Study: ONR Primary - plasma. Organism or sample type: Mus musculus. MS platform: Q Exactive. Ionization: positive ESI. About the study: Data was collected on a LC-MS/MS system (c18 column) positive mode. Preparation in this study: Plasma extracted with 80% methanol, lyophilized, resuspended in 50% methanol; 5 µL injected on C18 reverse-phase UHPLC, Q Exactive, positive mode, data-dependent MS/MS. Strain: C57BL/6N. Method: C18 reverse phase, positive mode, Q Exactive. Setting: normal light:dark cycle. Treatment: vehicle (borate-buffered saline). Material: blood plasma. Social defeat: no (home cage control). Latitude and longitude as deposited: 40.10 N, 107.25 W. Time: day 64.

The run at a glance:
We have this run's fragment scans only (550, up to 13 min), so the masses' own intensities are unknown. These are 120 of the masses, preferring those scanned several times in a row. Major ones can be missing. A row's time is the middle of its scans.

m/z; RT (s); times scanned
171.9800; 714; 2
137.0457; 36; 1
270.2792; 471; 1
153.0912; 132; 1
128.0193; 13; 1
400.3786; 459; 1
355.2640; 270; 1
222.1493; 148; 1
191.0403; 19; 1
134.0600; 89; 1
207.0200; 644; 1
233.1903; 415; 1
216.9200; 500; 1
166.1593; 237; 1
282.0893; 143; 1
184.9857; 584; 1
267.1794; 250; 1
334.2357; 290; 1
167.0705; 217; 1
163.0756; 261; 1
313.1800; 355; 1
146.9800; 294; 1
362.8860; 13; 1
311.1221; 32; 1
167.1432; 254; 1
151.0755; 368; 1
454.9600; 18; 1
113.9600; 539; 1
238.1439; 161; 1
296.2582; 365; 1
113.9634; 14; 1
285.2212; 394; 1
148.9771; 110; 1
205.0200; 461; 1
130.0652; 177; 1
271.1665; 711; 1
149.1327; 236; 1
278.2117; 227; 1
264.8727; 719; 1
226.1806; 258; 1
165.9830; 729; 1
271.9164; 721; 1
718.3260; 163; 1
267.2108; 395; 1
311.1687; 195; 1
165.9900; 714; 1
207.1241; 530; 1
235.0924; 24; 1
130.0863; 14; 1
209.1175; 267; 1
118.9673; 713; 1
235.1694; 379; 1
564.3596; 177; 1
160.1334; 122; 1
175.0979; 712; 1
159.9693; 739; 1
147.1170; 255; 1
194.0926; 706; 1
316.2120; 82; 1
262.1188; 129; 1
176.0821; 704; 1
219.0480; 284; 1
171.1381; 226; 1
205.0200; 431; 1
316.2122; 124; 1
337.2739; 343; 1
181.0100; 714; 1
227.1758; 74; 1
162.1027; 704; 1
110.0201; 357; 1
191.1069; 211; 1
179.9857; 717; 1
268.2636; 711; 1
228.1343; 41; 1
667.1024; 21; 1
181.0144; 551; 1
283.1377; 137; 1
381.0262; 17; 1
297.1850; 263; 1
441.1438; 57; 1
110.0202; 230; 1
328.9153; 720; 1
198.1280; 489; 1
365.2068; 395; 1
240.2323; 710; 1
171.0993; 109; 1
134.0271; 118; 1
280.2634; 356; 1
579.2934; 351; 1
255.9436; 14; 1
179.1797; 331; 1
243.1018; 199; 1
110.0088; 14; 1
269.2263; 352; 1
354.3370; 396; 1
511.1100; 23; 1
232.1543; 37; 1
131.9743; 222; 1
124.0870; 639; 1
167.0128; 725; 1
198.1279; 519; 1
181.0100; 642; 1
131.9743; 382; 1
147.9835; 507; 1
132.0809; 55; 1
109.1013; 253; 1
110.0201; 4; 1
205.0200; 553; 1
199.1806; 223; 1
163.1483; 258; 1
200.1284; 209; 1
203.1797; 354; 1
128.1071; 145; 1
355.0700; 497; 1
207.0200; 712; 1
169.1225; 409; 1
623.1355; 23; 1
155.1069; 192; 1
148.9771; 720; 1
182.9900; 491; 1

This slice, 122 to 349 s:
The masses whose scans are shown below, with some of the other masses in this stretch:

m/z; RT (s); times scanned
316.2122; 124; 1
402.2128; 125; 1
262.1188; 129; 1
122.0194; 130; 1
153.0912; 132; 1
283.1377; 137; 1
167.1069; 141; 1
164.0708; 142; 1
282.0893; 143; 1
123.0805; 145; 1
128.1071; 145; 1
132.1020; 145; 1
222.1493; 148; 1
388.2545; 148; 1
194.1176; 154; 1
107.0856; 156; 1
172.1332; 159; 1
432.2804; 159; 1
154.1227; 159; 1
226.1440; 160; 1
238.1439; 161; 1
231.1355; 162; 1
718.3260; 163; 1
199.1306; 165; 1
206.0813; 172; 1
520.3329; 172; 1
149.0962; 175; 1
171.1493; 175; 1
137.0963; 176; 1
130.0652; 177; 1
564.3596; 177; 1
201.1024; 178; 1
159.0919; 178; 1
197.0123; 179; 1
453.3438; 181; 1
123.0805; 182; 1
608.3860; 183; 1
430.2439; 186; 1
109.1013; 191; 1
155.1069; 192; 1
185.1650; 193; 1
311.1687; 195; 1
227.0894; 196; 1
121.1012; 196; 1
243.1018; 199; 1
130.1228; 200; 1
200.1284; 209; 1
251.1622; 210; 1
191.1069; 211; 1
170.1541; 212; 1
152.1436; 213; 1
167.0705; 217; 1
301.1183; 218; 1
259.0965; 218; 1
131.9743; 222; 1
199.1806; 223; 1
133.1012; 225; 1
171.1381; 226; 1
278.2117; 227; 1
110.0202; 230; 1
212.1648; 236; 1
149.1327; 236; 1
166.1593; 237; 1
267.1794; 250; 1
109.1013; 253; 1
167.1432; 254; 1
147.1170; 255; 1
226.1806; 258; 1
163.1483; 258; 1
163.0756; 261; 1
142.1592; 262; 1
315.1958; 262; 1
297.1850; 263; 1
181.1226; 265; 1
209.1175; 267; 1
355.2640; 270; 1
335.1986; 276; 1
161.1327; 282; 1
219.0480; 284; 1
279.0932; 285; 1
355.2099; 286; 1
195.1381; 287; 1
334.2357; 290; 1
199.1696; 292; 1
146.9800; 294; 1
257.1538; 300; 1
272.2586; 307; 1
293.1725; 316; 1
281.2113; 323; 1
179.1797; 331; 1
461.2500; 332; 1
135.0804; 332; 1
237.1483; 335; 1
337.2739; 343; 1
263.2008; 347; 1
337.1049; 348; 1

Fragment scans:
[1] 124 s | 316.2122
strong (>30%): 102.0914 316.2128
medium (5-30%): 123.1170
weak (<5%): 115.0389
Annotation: Ion C16H30NO5+, likely [M+H]+ of C16H29NO5; structure open. Class: Fatty Acyls.
Possible structures for C16H29NO5 [M+H]+ (probability): COC(=O)CCC(=O)OCCN1C(C)(C)CC(O)CC1(C)C, p=0.11; CC1(C)CC(OC(=O)CCCC(=O)O)CC(C)(C)N1CCO (in silico), p=0.03; COC(=O)CCC(=O)OC1CC(C)(C)N(CCO)C(C)(C)C1 (in silico), p=0.03; none of these, p=0.83
Fragment ions: 102.0914: C5H12NO+; 115.0389: C5H7O3+; 123.1170: C9H15+; 316.2128: C16H30NO5+ (precursor)

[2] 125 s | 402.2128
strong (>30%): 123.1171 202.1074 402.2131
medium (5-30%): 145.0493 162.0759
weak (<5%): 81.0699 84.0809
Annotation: Ion C19H32NO8+, likely [M+H]+ of C19H31NO8; structure open. Class: Carboxylic acids and derivatives.
Possible structures for C19H31NO8 [M+H]+ (probability): CC1(C)CC(OC(=O)CCC(=O)O)CC(C)(C)N1CCOC(=O)CCC(=O)O (in silico), p=0.22; none of these, p=0.78
Fragment ions: 81.0699: C6H9+; 84.0809: C5H10N+; 123.1171: C9H15+; 145.0493: C6H9O4+; 162.0759: C6H12NO4+; 202.1074: C9H16NO4+; 402.2131: C19H32NO8+ (precursor)

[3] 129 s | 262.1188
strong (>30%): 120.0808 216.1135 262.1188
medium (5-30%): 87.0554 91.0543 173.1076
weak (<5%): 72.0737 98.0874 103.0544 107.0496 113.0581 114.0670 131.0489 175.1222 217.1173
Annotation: Ion C13H16N3O3+, likely [M+H]+ of C13H15N3O3; structure open. Class: Carboxylic acids and derivatives.
Fragment ions: 87.0554: C3H7N2O+; 91.0543: C7H7+; 103.0544: C8H7+; 107.0496: C7H7O+; 114.0670: C4H8N3O+; 120.0808: C8H10N+; 131.0489: C9H7O+; 173.1076: C11H13N2+; 175.1222: C11H15N2+; 216.1135: C12H14N3O+; 262.1188: C13H16N3O3+ (precursor)

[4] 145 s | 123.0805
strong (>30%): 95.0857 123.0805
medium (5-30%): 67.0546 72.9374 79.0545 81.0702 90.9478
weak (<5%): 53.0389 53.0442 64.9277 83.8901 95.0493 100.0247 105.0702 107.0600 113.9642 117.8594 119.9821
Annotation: The ion is C8H11O+.
Fragment ions: 53.0389: C4H5+; 67.0546: C5H7+; 79.0545: C6H7+; 81.0702: C6H9+; 95.0493: C6H7O+; 95.0857: C7H11+; 105.0702: C8H9+; 123.0805: C8H11O+ (precursor)

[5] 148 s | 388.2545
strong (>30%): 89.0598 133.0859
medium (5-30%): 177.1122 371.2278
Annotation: Octaethylene glycol, OCCOCCOCCOCCOCCOCCOCCOCCO; C16H34O9, [M+NH4]+. No standard was run. Class: Organooxygen compounds.
Possible structures for C16H34O9 [M+NH4]+ (probability): Octaethylene glycol, OCCOCCOCCOCCOCCOCCOCCOCCO, p=0.91; none of these, p=0.09
Fragment ions: 89.0598: C4H9O2+; 133.0859: C6H13O3+; 177.1122: C8H17O4+; 371.2278: C16H35O9+

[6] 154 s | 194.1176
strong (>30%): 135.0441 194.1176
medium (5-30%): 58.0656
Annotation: Ion C11H16NO2+, likely [M+H]+ of C11H15NO2; structure open.
Possible structures for C11H15NO2 [M+H]+ (probability): 1,3-Benzodioxolylbutanamine, CCC(N)Cc1ccc2c(c1)OCO2, p=0.22; 3-[[ethyl(methyl)amino]methyl]benzoic acid, CCN(C)Cc1cccc(C(=O)O)c1, p=0.06; none of these, p=0.72
Fragment ions: 58.0656: C3H8N+; 135.0441: C8H7O2+; 194.1176: C11H16NO2+ (precursor)

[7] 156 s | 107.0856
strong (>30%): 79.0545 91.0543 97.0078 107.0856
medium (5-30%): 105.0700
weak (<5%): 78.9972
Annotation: The ion is C8H11+.
Possible structures for C8H12O [M+H-H2O]+ (probability): 2,5-dimethylcyclohexa-2,4-dien-1-ol, CC1=CC=C(C)C(O)C1, p=0.07; 1,5-dimethylcyclohexa-2,4-dien-1-ol, CC1=CC=CC(C)(O)C1, p=0.06; 1,4-dimethylcyclohexa-2,4-dien-1-ol, CC1=CCC(C)(O)C=C1, p=0.05; none of these, p=0.82
Fragment ions: 79.0545: C6H7+; 91.0543: C7H7+; 107.0856: C8H11+ (precursor)

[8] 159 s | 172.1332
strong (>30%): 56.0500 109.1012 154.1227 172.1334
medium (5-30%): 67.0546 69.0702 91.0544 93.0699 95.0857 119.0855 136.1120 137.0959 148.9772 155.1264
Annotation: Ion C9H18NO2+, likely [M+H]+ of C9H17NO2; structure open.
Fragment ions: 56.0500: C3H6N+; 67.0546: C5H7+; 69.0702: C5H9+; 91.0544: C7H7+; 93.0699: C7H9+; 95.0857: C7H11+; 109.1012: C8H13+; 119.0855: C9H11+; 136.1120: C9H14N+; 137.0959: C9H13O+; 154.1227: C9H16NO+; 172.1334: C9H18NO2+ (precursor)

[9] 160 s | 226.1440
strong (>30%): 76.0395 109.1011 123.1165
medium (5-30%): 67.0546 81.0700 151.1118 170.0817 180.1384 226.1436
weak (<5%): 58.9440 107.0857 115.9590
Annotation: Level 3: related to *N=CC(=O)O with * = one 8:1 acyl chain, with +C2H4 (+28.0313 Da). So [M+H]+ of C12H19NO3. The link is tentative.
Fragment ions: 67.0546: C5H7+; 76.0395: C2H6NO2+; 81.0700: C6H9+; 107.0857: C8H11+; 109.1011: C8H13+; 123.1165: C9H15+; 151.1118: C10H15O+; 180.1384: C11H18NO+; 226.1436: C12H20NO3+ (precursor)

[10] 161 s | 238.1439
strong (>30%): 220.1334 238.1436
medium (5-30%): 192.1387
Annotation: Ion C13H20NO3+, likely [M+H]+ of C13H19NO3; structure open.
Fragment ions: 192.1387: C12H18NO+; 220.1334: C13H18NO2+; 238.1436: C13H20NO3+ (precursor)

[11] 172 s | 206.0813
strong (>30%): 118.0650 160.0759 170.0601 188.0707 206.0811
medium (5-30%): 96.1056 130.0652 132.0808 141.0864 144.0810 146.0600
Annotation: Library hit: Indolelactic acid; C11H11NO3; [M+H]+; c1cccc2[nH]cc(CC(O)C(=O)O)c12. Class: Organoheterocyclic compounds / Indoles and derivatives.
Fragment ions: 118.0650: C8H8N+; 130.0652: C9H8N+ indolylmethyl (quinolinium); 132.0808: C9H10N+; 144.0810: C10H10N+; 146.0600: C9H8NO+; 160.0759: C10H10NO+; 170.0601: C11H8NO+; 188.0707: C11H10NO2+; 206.0811: C11H12NO3+ (precursor)

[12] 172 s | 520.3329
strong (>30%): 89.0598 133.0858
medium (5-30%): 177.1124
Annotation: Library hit: undecaethylene glycol; C22H46O12; [M+NH4]+; O(CCO)CCOCCOCCOCCOCCOCCOCCOCCOCCOCCO. (Organooxygen compounds).
Fragment ions: 89.0598: C4H9O2+; 133.0858: C6H13O3+; 177.1124: C8H17O4+

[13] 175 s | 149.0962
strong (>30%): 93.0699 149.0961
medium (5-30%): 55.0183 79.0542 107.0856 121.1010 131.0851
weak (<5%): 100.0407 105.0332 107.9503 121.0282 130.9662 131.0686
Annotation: The ion is C10H13O+.
Fragment ions: 55.0183: C3H3O+; 79.0542: C6H7+; 93.0699: C7H9+; 105.0332: C7H5O+; 107.0856: C8H11+; 121.1010: C9H13+; 131.0851: C10H11+; 149.0961: C10H13O+ (precursor)

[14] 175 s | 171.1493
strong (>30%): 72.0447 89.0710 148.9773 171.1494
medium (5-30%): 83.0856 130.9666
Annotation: Ion C9H19N2O+, likely [M+H]+ of C9H18N2O; structure open.
Possible structures for C9H18N2O [M+H]+ (probability): 3-Cyclohexyl-1,1-dimethylurea, CN(C)C(=O)NC1CCCCC1, p=0.27; none of these, p=0.73
Fragment ions: 72.0447: C3H6NO+; 83.0856: C6H11+; 89.0710: C3H9N2O+; 171.1494: C9H19N2O+ (precursor)

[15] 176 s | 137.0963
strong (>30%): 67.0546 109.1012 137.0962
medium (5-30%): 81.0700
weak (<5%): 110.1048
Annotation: The ion is C9H13O+.
Fragment ions: 67.0546: C5H7+; 81.0700: C6H9+; 109.1012: C8H13+; 137.0962: C9H13O+ (precursor)

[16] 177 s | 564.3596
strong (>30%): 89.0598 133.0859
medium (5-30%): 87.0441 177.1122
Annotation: [M+NH4]+ of C24H50O13. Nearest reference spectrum dodecaethylene glycol, C(COCCOCCOCCO)OCCOCCOCCOCCOCCOCCOCCOCCO; the fit is partial, so an isomer is as likely.
Fragment ions: 87.0441: C4H7O2+; 89.0598: C4H9O2+; 133.0859: C6H13O3+; 177.1122: C8H17O4+

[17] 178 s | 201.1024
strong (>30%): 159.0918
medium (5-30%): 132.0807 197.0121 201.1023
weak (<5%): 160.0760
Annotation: The ion is C12H13N2O+.
Fragment ions: 132.0807: C9H10N+; 159.0918: C10H11N2+; 160.0760: C10H10NO+; 201.1023: C12H13N2O+ (precursor)

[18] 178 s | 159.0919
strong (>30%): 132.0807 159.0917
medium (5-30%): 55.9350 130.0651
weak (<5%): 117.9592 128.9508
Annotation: Ion C10H11N2+, likely [M+H]+ of C10H10N2; structure open.
Possible structures for C10H10N2 [M+H]+ (probability): 6-methyl-5,7-dihydrocyclopenta[b]pyridine-6-carbonitrile, CC1(C#N)Cc2cccnc2C1, p=0.17; 7-isocyano-5-methyl-6,7-dihydro-5H-cyclopenta[b]pyridine, [C-]#[N+]C1CC(C)c2cccnc21, p=0.06; 5,6,7,8-tetrahydroquinoline-6-carbonitrile, N#CC1CCc2ncccc2C1, p=0.06; none of these, p=0.71
Fragment ions: 130.0651: C9H8N+; 132.0807: C9H10N+; 159.0917: C10H11N2+ (precursor)

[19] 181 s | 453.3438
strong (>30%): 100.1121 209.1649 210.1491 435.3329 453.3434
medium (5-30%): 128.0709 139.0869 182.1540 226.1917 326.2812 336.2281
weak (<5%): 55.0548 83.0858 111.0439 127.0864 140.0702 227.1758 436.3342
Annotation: The ion is C24H45N4O4+. Class: Lactams.
Fragment ions: 55.0548: C4H7+; 83.0858: C6H11+; 100.1121: C6H14N+; 111.0439: C6H7O2+; 127.0864: C6H11N2O+; 128.0709: C6H10NO2+; 139.0869: C7H11N2O+; 140.0702: C7H10NO2+; 182.1540: C11H20NO+; 209.1649: C12H21N2O+; 210.1491: C12H20NO2+; 226.1917: C12H24N3O+; 227.1758: C12H23N2O2+; 326.2812: C18H36N3O2+; 336.2281: C18H30N3O3+; 435.3329: C24H43N4O3+; 453.3434: C24H45N4O4+ (precursor)

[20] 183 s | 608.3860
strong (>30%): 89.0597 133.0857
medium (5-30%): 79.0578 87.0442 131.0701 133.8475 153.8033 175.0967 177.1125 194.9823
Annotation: HO-PEG13-OH, OCCOCCOCCOCCOCCOCCOCCOCCOCCOCCOCCOCCOCCO; C26H54O14, [M+NH4]+. No standard was run. Class: Organooxygen compounds.
Possible structures for C26H54O14 [M+NH4]+ (probability): HO-PEG13-OH, OCCOCCOCCOCCOCCOCCOCCOCCOCCOCCOCCOCCOCCO, p=0.96; none of these, p=0.04
Fragment ions: 87.0442: C4H7O2+; 89.0597: C4H9O2+; 131.0701: C6H11O3+; 133.0857: C6H13O3+; 175.0967: C8H15O4+; 177.1125: C8H17O4+

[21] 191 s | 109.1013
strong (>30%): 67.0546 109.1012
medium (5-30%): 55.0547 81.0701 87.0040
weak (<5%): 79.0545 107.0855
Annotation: The ion is C8H13+.
Fragment ions: 55.0547: C4H7+; 67.0546: C5H7+; 79.0545: C6H7+; 81.0701: C6H9+; 109.1012: C8H13+ (precursor)

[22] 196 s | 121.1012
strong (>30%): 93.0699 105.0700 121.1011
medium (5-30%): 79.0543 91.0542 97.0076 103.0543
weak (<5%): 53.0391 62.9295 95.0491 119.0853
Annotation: The ion is C9H13+. Class: Benzene and substituted derivatives.
Fragment ions: 53.0391: C4H5+; 79.0543: C6H7+; 91.0542: C7H7+; 93.0699: C7H9+; 105.0700: C8H9+; 121.1011: C9H13+ (precursor)

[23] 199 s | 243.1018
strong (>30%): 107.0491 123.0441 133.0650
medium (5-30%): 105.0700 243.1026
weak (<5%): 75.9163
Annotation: The ion is C15H15O3+. Class: Isoflavonoids.
Fragment ions: 105.0700: C8H9+; 107.0491: C7H7O+; 123.0441: C7H7O2+; 133.0650: C9H9O+; 243.1026: C15H15O3+ (precursor)

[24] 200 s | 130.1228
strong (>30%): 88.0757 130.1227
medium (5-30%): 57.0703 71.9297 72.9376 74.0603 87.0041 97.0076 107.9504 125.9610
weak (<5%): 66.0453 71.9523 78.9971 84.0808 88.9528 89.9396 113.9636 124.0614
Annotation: Ion C7H16NO+, likely [M+H]+ of C7H15NO; structure open.
Possible structures for C7H15NO [M+H]+ (probability): Heptanamide, CCCCCCC(N)=O, p=0.31; none of these, p=0.69
Fragment ions: 57.0703: C4H9+; 74.0603: C3H8NO+; 84.0808: C5H10N+; 88.0757: C4H10NO+; 130.1227: C7H16NO+ (precursor)

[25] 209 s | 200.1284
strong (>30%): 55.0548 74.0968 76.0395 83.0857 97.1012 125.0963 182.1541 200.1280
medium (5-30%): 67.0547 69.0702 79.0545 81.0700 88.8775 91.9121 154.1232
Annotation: The ion is C10H18NO3+. Class: Carboxylic acids and derivatives.
Fragment ions: 55.0548: C4H7+; 67.0547: C5H7+; 69.0702: C5H9+; 74.0968: C4H12N+; 76.0395: C2H6NO2+; 79.0545: C6H7+; 81.0700: C6H9+; 83.0857: C6H11+; 97.1012: C7H13+; 125.0963: C8H13O+; 154.1232: C9H16NO+; 200.1280: C10H18NO3+ (precursor)

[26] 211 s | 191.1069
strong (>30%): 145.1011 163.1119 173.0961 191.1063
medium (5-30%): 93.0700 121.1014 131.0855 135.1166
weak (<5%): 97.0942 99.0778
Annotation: The ion is C12H15O2+.
Fragment ions: 93.0700: C7H9+; 121.1014: C9H13+; 131.0855: C10H11+; 135.1166: C10H15+; 145.1011: C11H13+; 163.1119: C11H15O+; 173.0961: C12H13O+; 191.1063: C12H15O2+ (precursor)

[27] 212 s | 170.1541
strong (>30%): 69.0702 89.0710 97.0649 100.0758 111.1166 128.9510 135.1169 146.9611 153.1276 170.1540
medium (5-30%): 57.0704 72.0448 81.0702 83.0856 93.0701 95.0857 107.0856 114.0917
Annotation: The ion is C10H20NO+.
Fragment ions: 57.0704: C4H9+; 69.0702: C5H9+; 72.0448: C3H6NO+; 81.0702: C6H9+; 83.0856: C6H11+; 93.0701: C7H9+; 95.0857: C7H11+; 97.0649: C6H9O+; 100.0758: C5H10NO+; 107.0856: C8H11+; 111.1166: C8H15+; 114.0917: C6H12NO+; 135.1169: C10H15+; 153.1276: C10H17O+; 170.1540: C10H20NO+ (precursor)

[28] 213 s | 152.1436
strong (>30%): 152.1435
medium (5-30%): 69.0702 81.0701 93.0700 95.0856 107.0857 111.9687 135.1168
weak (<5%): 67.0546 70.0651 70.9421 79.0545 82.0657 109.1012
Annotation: The ion is C10H18N+.
Possible structures for C10H19NO [M+H-H2O]+ (probability): 1-amino-3,7-dimethylocta-2,6-dien-1-ol, CC(C)=CCCC(C)=CC(N)O, p=0.11; none of these, p=0.89
Fragment ions: 67.0546: C5H7+; 69.0702: C5H9+; 70.0651: C4H8N+; 79.0545: C6H7+; 81.0701: C6H9+; 82.0657: C5H8N+; 93.0700: C7H9+; 95.0856: C7H11+; 107.0857: C8H11+; 109.1012: C8H13+; 135.1168: C10H15+; 152.1435: C10H18N+ (precursor)

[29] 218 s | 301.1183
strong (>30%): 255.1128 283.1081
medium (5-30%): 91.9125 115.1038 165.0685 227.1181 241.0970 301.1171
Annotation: Ion C16H17N2O4+, likely [M+H]+ of C16H16N2O4; structure open.
Possible structures for C16H16N2O4 [M+H]+ (probability): C=CC1=C(C)C(=CC2=C(C)C(=CCC(=O)O)C(=O)N2)NC1=O (in silico), p=0.05; C=CC1=C(C)C(=O)NC1=CC1=C(C)C(=CCC(=O)O)C(=O)N1 (in silico), p=0.05; none of these, p=0.90
Fragment ions: 227.1181: C14H15N2O+; 241.0970: C14H13N2O2+; 255.1128: C15H15N2O2+; 283.1081: C16H15N2O3+; 301.1171: C16H17N2O4+ (precursor)

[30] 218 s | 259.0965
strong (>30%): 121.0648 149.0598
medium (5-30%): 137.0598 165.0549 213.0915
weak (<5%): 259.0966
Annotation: The ion is C15H15O4+. Class: Stilbenes.
Fragment ions: 121.0648: C8H9O+; 137.0598: C8H9O2+; 149.0598: C9H9O2+; 165.0549: C9H9O3+; 213.0915: C14H13O2+; 259.0966: C15H15O4+ (precursor)

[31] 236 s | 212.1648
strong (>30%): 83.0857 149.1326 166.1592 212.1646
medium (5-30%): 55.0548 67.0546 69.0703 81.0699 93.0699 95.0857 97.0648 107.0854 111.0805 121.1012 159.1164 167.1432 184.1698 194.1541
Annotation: The ion is C12H22NO2+.
Possible structures (probability): azacyclotridecane-2,13-dione, O=C1CCCCCCCCCCC(=O)N1 as [M+H]+, p=0.16; 12-amino-12-oxododecanoic acid, NC(=O)CCCCCCCCCCC(=O)O as [M+H-H2O]+ (in silico), p=0.09; none of these, p=0.75
Fragment ions: 55.0548: C4H7+; 67.0546: C5H7+; 69.0703: C5H9+; 81.0699: C6H9+; 83.0857: C6H11+; 93.0699: C7H9+; 95.0857: C7H11+; 97.0648: C6H9O+; 107.0854: C8H11+; 111.0805: C7H11O+; 121.1012: C9H13+; 149.1326: C11H17+; 159.1164: C12H15+; 166.1592: C11H20N+; 167.1432: C11H19O+; 184.1698: C11H22NO+; 194.1541: C12H20NO+; 212.1646: C12H22NO2+ (precursor)

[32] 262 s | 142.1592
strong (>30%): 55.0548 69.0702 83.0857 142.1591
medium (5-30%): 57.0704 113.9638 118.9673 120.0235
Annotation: The ion is C9H20N+.
Fragment ions: 55.0548: C4H7+; 57.0704: C4H9+; 69.0702: C5H9+; 83.0857: C6H11+; 142.1591: C9H20N+ (precursor)

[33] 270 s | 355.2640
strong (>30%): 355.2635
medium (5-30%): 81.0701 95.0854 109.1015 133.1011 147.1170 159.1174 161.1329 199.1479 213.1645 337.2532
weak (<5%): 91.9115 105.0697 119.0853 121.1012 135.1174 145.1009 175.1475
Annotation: The ion is C24H35O2+. Class: Steroids and steroid derivatives.
Fragment ions: 81.0701: C6H9+; 95.0854: C7H11+; 105.0697: C8H9+; 109.1015: C8H13+; 119.0853: C9H11+; 121.1012: C9H13+; 133.1011: C10H13+; 135.1174: C10H15+; 145.1009: C11H13+; 147.1170: C11H15+; 159.1174: C12H15+; 161.1329: C12H17+; 175.1475: C13H19+; 199.1479: C15H19+; 213.1645: C16H21+; 337.2532: C24H33O+; 355.2635: C24H35O2+ (precursor)

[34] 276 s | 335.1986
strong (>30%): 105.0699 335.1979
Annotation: Ion C19H23N6+, likely [M+H]+ of C19H22N6; structure open.
Possible structures for C19H22N6 [M+H]+ (probability): 2-N,4-N-bis(2-phenylethyl)-1,3,5-triazine-2,4,6-triamine, Nc1nc(NCCc2ccccc2)nc(NCCc2ccccc2)n1, p=0.05; Cc1ccccc1CNc1nc(N)nc(NCc2ccccc2C)n1 (in silico), p=0.05; Cc1ccc(CNc2nc(N)nc(NCc3ccc(C)cc3)n2)cc1 (in silico), p=0.03; none of these, p=0.87
Fragment ions: 105.0699: C8H9+; 335.1979: C19H23N6+ (precursor)

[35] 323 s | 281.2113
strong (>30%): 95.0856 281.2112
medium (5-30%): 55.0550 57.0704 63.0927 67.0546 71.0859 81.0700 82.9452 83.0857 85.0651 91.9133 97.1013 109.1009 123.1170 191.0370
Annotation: The ion is C17H29O3+.
Fragment ions: 55.0550: C4H7+; 57.0704: C4H9+; 67.0546: C5H7+; 71.0859: C5H11+; 81.0700: C6H9+; 83.0857: C6H11+; 85.0651: C5H9O+; 95.0856: C7H11+; 97.1013: C7H13+; 109.1009: C8H13+; 123.1170: C9H15+; 281.2112: C17H29O3+ (precursor)

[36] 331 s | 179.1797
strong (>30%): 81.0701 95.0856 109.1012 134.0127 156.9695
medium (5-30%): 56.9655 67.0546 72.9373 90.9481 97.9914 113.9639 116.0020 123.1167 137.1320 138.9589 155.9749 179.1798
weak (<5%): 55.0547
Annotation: The ion is C13H23+.
Fragment ions: 55.0547: C4H7+; 67.0546: C5H7+; 81.0701: C6H9+; 95.0856: C7H11+; 109.1012: C8H13+; 123.1167: C9H15+; 137.1320: C10H17+; 179.1798: C13H23+ (precursor)

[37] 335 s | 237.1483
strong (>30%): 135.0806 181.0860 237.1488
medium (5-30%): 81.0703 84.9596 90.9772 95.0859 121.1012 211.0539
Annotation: The ion is C14H21O3+.
Fragment ions: 81.0703: C6H9+; 95.0859: C7H11+; 121.1012: C9H13+; 135.0806: C9H11O+; 181.0860: C10H13O3+; 237.1488: C14H21O3+ (precursor)

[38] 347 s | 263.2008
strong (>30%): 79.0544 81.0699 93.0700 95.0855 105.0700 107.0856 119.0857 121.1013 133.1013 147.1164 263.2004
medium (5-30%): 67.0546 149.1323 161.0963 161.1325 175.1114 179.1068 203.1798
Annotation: The ion is C17H27O2+.
Fragment ions: 67.0546: C5H7+; 79.0544: C6H7+; 81.0699: C6H9+; 93.0700: C7H9+; 95.0855: C7H11+; 105.0700: C8H9+; 107.0856: C8H11+; 119.0857: C9H11+; 121.1013: C9H13+; 133.1013: C10H13+; 147.1164: C11H15+; 149.1323: C11H17+; 161.0963: C11H13O+; 161.1325: C12H17+; 175.1114: C12H15O+; 179.1068: C11H15O2+; 203.1798: C15H23+; 263.2004: C17H27O2+ (precursor)

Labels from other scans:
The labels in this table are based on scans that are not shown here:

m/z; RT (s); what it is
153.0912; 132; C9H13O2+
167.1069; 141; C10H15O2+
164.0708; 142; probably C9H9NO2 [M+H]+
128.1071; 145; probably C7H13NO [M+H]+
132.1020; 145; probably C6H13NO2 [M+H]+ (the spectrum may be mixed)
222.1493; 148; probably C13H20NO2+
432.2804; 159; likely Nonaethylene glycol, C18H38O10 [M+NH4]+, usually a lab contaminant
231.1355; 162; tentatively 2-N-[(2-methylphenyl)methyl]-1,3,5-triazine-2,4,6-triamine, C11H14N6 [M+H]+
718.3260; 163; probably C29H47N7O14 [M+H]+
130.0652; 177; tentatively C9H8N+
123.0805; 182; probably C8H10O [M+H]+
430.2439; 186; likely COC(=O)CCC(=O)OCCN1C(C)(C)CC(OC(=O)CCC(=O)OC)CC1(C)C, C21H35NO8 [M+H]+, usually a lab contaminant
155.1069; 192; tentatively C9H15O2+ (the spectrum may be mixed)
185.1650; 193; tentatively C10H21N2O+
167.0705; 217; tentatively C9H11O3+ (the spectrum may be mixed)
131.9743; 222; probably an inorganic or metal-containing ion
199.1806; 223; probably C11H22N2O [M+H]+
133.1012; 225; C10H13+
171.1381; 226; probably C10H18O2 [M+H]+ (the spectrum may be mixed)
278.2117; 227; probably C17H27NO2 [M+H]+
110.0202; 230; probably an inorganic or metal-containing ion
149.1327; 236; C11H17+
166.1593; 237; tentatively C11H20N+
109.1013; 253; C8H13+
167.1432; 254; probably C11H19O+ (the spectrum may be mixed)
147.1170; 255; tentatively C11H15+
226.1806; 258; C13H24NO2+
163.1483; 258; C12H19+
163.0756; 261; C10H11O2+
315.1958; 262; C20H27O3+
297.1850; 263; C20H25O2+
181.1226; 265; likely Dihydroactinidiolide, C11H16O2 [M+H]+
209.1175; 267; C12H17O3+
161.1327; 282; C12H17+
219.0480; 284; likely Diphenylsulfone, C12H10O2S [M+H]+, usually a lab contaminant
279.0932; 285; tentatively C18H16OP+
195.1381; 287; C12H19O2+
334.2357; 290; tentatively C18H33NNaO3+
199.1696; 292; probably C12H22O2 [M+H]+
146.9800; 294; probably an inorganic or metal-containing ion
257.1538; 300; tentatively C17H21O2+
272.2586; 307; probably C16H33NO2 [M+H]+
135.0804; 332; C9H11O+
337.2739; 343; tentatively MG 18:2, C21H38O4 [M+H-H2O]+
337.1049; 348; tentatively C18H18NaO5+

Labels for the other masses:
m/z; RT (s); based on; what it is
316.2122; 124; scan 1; probably C16H29NO5 [M+H]+
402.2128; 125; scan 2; probably C19H31NO8 [M+H]+
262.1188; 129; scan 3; probably C13H15N3O3 [M+H]+
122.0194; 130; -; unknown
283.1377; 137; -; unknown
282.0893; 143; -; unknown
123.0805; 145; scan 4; C8H11O+
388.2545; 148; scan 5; Octaethylene glycol, C16H34O9 [M+NH4]+, usually a lab contaminant
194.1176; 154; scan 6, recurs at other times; probably C11H15NO2 [M+H]+ (perhaps background, or a peak's tail)
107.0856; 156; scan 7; C8H11+
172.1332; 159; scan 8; probably C9H17NO2 [M+H]+
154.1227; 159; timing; probably [M+H-H2O]+ of the molecule that gives 172.1332 (C9H17NO2)
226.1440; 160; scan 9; probably C12H19NO3 [M+H]+
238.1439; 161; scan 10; probably C13H19NO3 [M+H]+
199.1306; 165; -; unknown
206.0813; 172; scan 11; putatively Indolelactic acid, C11H11NO3 [M+H]+
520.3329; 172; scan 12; putatively undecaethylene glycol, C22H46O12 [M+NH4]+, usually a lab contaminant
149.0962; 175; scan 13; C10H13O+
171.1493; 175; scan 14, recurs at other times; probably C9H18N2O [M+H]+ (perhaps background, or a peak's tail)
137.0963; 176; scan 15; C9H13O+
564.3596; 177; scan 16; tentatively dodecaethylene glycol or an isomer, C24H50O13 [M+NH4]+, usually a lab contaminant
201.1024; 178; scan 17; C12H13N2O+
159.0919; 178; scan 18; probably C10H10N2 [M+H]+
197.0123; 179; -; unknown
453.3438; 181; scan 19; C24H45N4O4+
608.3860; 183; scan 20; HO-PEG13-OH, C26H54O14 [M+NH4]+, usually a lab contaminant
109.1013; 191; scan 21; C8H13+
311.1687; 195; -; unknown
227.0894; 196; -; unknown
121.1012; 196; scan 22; C9H13+
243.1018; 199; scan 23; C15H15O3+
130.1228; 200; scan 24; probably C7H15NO [M+H]+
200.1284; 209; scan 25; C10H18NO3+
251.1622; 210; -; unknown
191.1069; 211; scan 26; C12H15O2+
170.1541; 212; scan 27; C10H20NO+
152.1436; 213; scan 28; C10H18N+
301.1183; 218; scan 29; probably C16H16N2O4 [M+H]+
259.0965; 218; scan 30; C15H15O4+
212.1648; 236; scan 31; C12H22NO2+
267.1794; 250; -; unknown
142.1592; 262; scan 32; C9H20N+
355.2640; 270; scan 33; C24H35O2+
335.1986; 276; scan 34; probably C19H22N6 [M+H]+
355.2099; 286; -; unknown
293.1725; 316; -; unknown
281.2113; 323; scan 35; C17H29O3+
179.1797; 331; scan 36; C13H23+
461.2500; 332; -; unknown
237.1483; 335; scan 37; C14H21O3+
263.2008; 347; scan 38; C17H27O2+

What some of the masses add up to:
- At 159 s, 2 masses probably come from one molecule, C9H17NO2: 172.1332 [M+H]+ and 154.1227 [M+H-H2O]+.